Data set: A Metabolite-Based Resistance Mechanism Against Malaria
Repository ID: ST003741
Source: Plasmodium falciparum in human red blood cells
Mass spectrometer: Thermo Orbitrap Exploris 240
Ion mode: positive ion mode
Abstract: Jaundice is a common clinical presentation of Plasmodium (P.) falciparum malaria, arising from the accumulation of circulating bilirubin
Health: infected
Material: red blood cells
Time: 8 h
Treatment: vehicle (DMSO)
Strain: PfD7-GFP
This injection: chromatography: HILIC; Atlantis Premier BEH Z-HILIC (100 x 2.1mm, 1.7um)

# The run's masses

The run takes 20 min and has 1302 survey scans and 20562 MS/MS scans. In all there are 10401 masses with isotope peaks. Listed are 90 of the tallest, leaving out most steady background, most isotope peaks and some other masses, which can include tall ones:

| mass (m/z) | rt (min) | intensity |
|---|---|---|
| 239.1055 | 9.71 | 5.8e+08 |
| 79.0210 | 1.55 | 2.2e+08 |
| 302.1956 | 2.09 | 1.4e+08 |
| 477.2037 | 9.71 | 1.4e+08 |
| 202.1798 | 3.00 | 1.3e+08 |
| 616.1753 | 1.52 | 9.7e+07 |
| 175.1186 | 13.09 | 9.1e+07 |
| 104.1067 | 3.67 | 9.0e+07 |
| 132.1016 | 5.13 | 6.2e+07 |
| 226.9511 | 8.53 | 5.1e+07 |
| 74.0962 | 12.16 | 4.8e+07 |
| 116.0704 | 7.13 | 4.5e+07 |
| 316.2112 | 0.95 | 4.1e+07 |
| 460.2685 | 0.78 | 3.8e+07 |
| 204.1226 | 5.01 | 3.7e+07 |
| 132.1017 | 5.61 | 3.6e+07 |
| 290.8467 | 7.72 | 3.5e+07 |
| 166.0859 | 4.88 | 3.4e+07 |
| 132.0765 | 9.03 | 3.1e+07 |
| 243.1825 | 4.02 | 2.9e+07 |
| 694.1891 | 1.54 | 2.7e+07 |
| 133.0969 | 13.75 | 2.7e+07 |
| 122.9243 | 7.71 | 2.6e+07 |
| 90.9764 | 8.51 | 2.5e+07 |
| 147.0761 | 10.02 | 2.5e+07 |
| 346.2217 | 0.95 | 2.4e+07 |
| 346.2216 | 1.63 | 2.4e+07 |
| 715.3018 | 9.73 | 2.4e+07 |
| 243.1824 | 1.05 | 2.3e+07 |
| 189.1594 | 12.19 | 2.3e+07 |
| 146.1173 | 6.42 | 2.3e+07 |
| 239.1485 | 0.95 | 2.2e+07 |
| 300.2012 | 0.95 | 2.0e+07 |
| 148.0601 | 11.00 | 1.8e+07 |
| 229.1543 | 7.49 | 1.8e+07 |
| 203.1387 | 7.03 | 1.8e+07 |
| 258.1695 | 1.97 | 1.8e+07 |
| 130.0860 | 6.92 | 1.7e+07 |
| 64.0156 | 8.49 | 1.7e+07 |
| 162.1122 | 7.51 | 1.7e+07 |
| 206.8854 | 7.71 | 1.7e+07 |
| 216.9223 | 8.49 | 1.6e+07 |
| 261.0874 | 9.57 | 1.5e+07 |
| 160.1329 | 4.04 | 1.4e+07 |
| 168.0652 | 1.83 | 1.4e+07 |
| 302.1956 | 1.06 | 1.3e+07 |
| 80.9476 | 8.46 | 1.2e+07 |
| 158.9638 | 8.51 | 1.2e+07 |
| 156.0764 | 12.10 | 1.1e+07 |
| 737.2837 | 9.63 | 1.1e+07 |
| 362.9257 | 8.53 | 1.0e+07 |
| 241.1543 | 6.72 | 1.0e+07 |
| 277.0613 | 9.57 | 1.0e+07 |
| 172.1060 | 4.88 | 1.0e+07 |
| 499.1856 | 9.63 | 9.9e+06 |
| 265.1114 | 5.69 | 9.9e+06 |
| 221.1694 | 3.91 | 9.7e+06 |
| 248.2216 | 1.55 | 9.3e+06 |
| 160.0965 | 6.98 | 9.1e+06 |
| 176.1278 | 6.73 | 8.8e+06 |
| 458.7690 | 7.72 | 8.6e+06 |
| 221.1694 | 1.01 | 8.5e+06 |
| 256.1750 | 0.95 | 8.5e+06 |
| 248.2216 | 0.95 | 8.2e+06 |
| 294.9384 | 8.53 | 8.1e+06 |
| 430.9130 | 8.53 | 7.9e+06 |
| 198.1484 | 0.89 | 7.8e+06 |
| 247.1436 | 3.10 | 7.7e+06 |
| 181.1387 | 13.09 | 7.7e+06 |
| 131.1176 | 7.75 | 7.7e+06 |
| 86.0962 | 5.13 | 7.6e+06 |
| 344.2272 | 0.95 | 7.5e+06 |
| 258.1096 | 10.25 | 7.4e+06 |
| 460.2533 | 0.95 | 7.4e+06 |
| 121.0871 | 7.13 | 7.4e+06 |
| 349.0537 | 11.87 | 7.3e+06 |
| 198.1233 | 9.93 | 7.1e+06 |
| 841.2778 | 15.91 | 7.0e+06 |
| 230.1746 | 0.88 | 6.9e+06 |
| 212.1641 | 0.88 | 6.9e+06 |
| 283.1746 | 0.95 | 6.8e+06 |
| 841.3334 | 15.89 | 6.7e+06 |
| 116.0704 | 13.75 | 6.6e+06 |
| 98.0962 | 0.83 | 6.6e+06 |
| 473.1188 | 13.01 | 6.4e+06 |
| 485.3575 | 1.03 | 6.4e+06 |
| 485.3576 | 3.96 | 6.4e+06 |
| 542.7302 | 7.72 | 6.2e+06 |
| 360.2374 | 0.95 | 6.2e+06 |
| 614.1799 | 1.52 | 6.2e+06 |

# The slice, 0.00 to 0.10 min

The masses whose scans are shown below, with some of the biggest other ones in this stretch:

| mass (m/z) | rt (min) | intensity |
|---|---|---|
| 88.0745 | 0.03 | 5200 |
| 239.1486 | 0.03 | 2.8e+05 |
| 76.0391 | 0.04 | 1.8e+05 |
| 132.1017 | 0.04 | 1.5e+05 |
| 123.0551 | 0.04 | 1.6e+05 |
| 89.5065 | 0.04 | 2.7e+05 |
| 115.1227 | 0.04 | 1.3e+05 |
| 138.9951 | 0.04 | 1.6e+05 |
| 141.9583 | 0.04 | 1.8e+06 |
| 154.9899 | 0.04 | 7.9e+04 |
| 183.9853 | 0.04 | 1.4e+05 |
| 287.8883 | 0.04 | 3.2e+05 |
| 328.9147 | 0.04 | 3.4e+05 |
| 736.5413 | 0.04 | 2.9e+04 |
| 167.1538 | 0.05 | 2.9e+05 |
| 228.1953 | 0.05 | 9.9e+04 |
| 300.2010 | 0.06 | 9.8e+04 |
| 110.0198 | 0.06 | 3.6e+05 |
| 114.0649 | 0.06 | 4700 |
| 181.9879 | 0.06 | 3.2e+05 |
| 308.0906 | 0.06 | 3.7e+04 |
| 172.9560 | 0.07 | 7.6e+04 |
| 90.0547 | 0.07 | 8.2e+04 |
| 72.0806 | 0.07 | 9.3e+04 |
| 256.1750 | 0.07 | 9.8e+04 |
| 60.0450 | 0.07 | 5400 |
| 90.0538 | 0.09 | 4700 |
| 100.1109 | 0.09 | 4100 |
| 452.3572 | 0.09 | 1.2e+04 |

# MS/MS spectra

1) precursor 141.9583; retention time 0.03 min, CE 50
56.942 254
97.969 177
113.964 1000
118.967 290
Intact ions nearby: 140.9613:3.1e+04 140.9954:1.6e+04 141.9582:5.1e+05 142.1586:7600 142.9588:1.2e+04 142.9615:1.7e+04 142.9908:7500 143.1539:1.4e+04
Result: Likely inorganic or metal-containing ion. Confidence 0.65.

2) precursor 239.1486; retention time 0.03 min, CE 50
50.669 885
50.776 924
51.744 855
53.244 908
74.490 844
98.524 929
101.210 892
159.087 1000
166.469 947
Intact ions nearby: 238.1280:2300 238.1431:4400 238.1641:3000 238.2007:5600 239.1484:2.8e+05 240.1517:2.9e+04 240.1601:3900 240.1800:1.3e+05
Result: The ion is C10H23O6+. A better scan would help confirm this. Much of the strong signal is not assigned to this ion.

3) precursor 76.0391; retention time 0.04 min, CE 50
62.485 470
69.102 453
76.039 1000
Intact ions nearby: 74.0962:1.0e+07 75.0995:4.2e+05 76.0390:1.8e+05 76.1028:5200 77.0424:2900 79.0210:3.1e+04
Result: The ion is C2H6NO2+. A better scan would help confirm this.

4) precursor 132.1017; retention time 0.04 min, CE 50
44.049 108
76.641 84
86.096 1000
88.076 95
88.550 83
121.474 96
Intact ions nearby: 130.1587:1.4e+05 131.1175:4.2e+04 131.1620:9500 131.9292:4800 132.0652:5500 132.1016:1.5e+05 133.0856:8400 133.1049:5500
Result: C6H14NO2+; most likely C6H13NO2 as [M+H]+. No structure assigned. Confidence 0.90. Likely class: Carboxylic acids and derivatives.
Fragment ions:
44.049 C2H6N+ (loss of C4H8O2)
86.096 C5H12N+ (loss of CH2O2)
88.076 C4H10NO+ (loss of C2H4O)
Structure candidates for C6H13NO2 [M+H]+, most likely first:
Leucine, CC(C)CC(N)C(=O)O (0.14)
Isoleucine, CCC(C)C(N)C(=O)O (0.04)
none of these (0.82)

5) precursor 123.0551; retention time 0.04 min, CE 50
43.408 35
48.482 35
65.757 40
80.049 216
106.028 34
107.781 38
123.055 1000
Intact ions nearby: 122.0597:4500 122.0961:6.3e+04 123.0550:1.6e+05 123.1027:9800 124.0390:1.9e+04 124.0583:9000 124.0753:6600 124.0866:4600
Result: [M+H]+ of C6H6N2O, probably Nicotinamide, NC(=O)c1cccnc1. Confidence 0.89. Likely class: Pyridines and derivatives.
Fragment ions:
80.049 C5H6N+ (loss of HNCO)
106.028 C6H4NO+ (loss of NH3)
123.055 C6H7N2O+ precursor
Structure candidates for C6H6N2O [M+H]+, most likely first:
Nicotinamide, NC(=O)c1cccnc1 (0.89)
none of these (0.11)

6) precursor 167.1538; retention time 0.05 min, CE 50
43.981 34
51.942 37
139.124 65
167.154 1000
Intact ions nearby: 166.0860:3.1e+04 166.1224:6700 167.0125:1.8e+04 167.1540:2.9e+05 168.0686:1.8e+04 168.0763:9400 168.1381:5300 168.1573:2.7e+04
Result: The ion is C10H19N2+. A better scan would help confirm this.

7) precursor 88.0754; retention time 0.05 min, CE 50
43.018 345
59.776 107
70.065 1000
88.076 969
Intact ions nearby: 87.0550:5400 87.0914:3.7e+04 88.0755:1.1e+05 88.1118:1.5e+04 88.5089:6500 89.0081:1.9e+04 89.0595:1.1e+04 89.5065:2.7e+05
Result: C4H10NO+; most likely C4H9NO as [M+H]+. No structure assigned. Confidence 0.88.
Fragment ions:
43.018 C2H3O+ (loss of C2H7N)
70.065 C4H8N+ (loss of H2O)
88.076 C4H10NO+ precursor
Structure candidates for C4H9NO [M+H]+, most likely first:
Dimethylacetamide, CC(=O)N(C)C (0.24)
3-aminobutan-2-one, CC(=O)C(C)N (0.07)
pyrrolidin-3-ol, OC1CCNC1 (0.04)
2-(1-Aziridinyl)ethanol, OCCN1CC1 (0.03)
none of these (0.62)

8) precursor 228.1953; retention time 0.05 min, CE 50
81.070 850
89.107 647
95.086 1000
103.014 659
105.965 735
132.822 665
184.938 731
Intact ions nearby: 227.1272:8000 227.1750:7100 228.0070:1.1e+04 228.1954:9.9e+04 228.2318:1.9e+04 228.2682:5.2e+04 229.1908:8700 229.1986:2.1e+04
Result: The ion is C13H26NO2+.

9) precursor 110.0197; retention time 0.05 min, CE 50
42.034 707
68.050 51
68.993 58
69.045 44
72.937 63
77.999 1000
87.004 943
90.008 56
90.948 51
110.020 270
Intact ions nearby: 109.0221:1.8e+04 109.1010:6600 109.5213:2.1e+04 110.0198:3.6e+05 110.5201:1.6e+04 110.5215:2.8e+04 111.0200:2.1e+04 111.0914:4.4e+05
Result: Fragments with one fitting formula: 42.034 C2H4N+. No confident formula. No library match.

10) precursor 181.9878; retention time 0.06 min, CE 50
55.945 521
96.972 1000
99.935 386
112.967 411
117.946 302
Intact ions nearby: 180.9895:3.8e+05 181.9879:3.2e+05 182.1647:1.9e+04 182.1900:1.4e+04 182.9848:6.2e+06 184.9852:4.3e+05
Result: Likely inorganic or metal-containing ion. Confidence 0.80.

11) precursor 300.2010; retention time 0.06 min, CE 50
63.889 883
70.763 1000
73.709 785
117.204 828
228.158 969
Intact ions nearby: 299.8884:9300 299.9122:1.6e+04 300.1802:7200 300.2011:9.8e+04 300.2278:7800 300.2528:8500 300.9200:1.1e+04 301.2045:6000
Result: The ion is C12H30NO7+. A better scan would help confirm this. Much of the strong signal is not assigned to this ion.

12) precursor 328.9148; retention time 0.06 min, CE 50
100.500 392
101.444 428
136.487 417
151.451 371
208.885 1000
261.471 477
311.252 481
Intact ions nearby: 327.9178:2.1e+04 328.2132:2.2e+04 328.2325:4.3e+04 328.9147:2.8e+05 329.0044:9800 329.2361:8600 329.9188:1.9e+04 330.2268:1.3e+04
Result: Likely inorganic or metal-containing ion. A better scan would help confirm this. Confidence 0.78.

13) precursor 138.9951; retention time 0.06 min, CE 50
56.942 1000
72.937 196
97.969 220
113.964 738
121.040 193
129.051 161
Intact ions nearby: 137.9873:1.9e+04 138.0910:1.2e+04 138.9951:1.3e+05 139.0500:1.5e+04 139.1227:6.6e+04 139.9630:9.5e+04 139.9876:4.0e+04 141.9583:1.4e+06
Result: Likely inorganic or metal-containing ion. Confidence 0.80.

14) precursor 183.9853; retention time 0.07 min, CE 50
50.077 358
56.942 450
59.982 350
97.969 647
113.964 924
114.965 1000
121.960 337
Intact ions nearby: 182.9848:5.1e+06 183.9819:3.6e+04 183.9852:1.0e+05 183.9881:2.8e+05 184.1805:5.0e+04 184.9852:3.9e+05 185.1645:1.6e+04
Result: Likely inorganic or metal-containing ion. A better scan would help confirm this. Confidence 0.78.

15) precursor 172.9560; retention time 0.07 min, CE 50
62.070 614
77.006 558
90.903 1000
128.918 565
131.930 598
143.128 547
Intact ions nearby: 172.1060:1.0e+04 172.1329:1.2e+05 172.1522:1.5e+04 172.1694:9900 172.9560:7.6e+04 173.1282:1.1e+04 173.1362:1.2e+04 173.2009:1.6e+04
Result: Likely inorganic or metal-containing ion. A better scan would help confirm this. Confidence 0.78.

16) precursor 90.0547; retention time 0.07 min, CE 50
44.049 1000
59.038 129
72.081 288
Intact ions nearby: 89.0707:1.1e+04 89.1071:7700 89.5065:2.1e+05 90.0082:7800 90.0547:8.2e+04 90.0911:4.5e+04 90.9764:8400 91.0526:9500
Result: C3H8NO2+; most likely C3H7NO2 as [M+H]+. No structure assigned. Confidence 0.73.
Fragment ions:
44.049 C2H6N+ (loss of CH2O2)

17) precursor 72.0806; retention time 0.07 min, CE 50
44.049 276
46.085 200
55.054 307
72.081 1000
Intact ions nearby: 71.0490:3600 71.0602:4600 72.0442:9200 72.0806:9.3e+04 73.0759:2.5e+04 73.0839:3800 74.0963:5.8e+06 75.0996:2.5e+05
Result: C4H10N+; most likely C4H9N as [M+H]+. No structure assigned. Confidence 0.88.
Fragment ions:
44.049 C2H6N+ (loss of C2H4)
55.054 C4H7+ (loss of NH3)
72.081 C4H10N+ precursor
Structure candidates for C4H9N [M+H]+, most likely first:
Pyrrolidine, C1CCNC1 (0.34)
butan-1-imine, CCCC=N (0.03)
none of these (0.63)

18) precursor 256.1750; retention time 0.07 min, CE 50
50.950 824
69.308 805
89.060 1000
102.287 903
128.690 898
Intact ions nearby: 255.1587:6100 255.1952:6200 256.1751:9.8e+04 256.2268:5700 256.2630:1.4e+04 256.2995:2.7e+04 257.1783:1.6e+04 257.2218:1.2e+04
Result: The ion is C10H26NO6+. Another ion of the same compound would help confirm this. Much of the strong signal is not assigned to this ion.

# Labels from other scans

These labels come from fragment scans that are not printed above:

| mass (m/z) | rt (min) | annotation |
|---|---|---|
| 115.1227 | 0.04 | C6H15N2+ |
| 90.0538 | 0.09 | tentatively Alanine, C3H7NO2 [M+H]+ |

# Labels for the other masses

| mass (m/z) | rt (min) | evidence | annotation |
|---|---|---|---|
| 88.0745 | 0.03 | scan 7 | probably C4H9NO [M+H]+ |
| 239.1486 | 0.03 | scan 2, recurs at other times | probably C10H23O6+ (the spectrum may be mixed) (perhaps background, or a peak's tail) |
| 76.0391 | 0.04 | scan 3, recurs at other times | probably C2H6NO2+ (perhaps background, or a peak's tail) |
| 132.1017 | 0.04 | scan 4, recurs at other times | probably C6H13NO2 [M+H]+ (perhaps background, or a peak's tail) |
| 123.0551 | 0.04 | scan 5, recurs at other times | likely Nicotinamide, C6H6N2O [M+H]+ (perhaps background, or a peak's tail) |
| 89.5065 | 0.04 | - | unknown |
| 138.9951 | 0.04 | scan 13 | probably an inorganic or metal-containing ion |
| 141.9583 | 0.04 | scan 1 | probably an inorganic or metal-containing ion |
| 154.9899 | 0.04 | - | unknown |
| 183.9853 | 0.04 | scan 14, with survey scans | probably an isotope peak of 181.9879 |
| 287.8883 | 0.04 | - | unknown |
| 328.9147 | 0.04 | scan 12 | probably an inorganic or metal-containing ion |
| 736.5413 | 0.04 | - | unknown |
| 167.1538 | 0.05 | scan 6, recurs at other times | probably C10H19N2+ (perhaps background, or a peak's tail) |
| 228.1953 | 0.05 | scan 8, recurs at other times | probably C13H26NO2+ (perhaps background, or a peak's tail) |
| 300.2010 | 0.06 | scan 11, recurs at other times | probably C12H30NO7+ (the spectrum may be mixed) (perhaps background, or a peak's tail) |
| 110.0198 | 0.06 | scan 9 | unknown |
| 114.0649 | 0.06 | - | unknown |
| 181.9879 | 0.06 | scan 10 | probably an inorganic or metal-containing ion |
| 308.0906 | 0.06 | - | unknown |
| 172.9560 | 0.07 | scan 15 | probably an inorganic or metal-containing ion |
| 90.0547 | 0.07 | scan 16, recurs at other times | probably C3H7NO2 [M+H]+ (perhaps background, or a peak's tail) |
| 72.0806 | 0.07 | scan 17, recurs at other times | probably C4H9N [M+H]+ (perhaps background, or a peak's tail) |
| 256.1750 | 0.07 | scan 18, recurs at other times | probably C10H26NO6+ (the spectrum may be mixed) (perhaps background, or a peak's tail) |
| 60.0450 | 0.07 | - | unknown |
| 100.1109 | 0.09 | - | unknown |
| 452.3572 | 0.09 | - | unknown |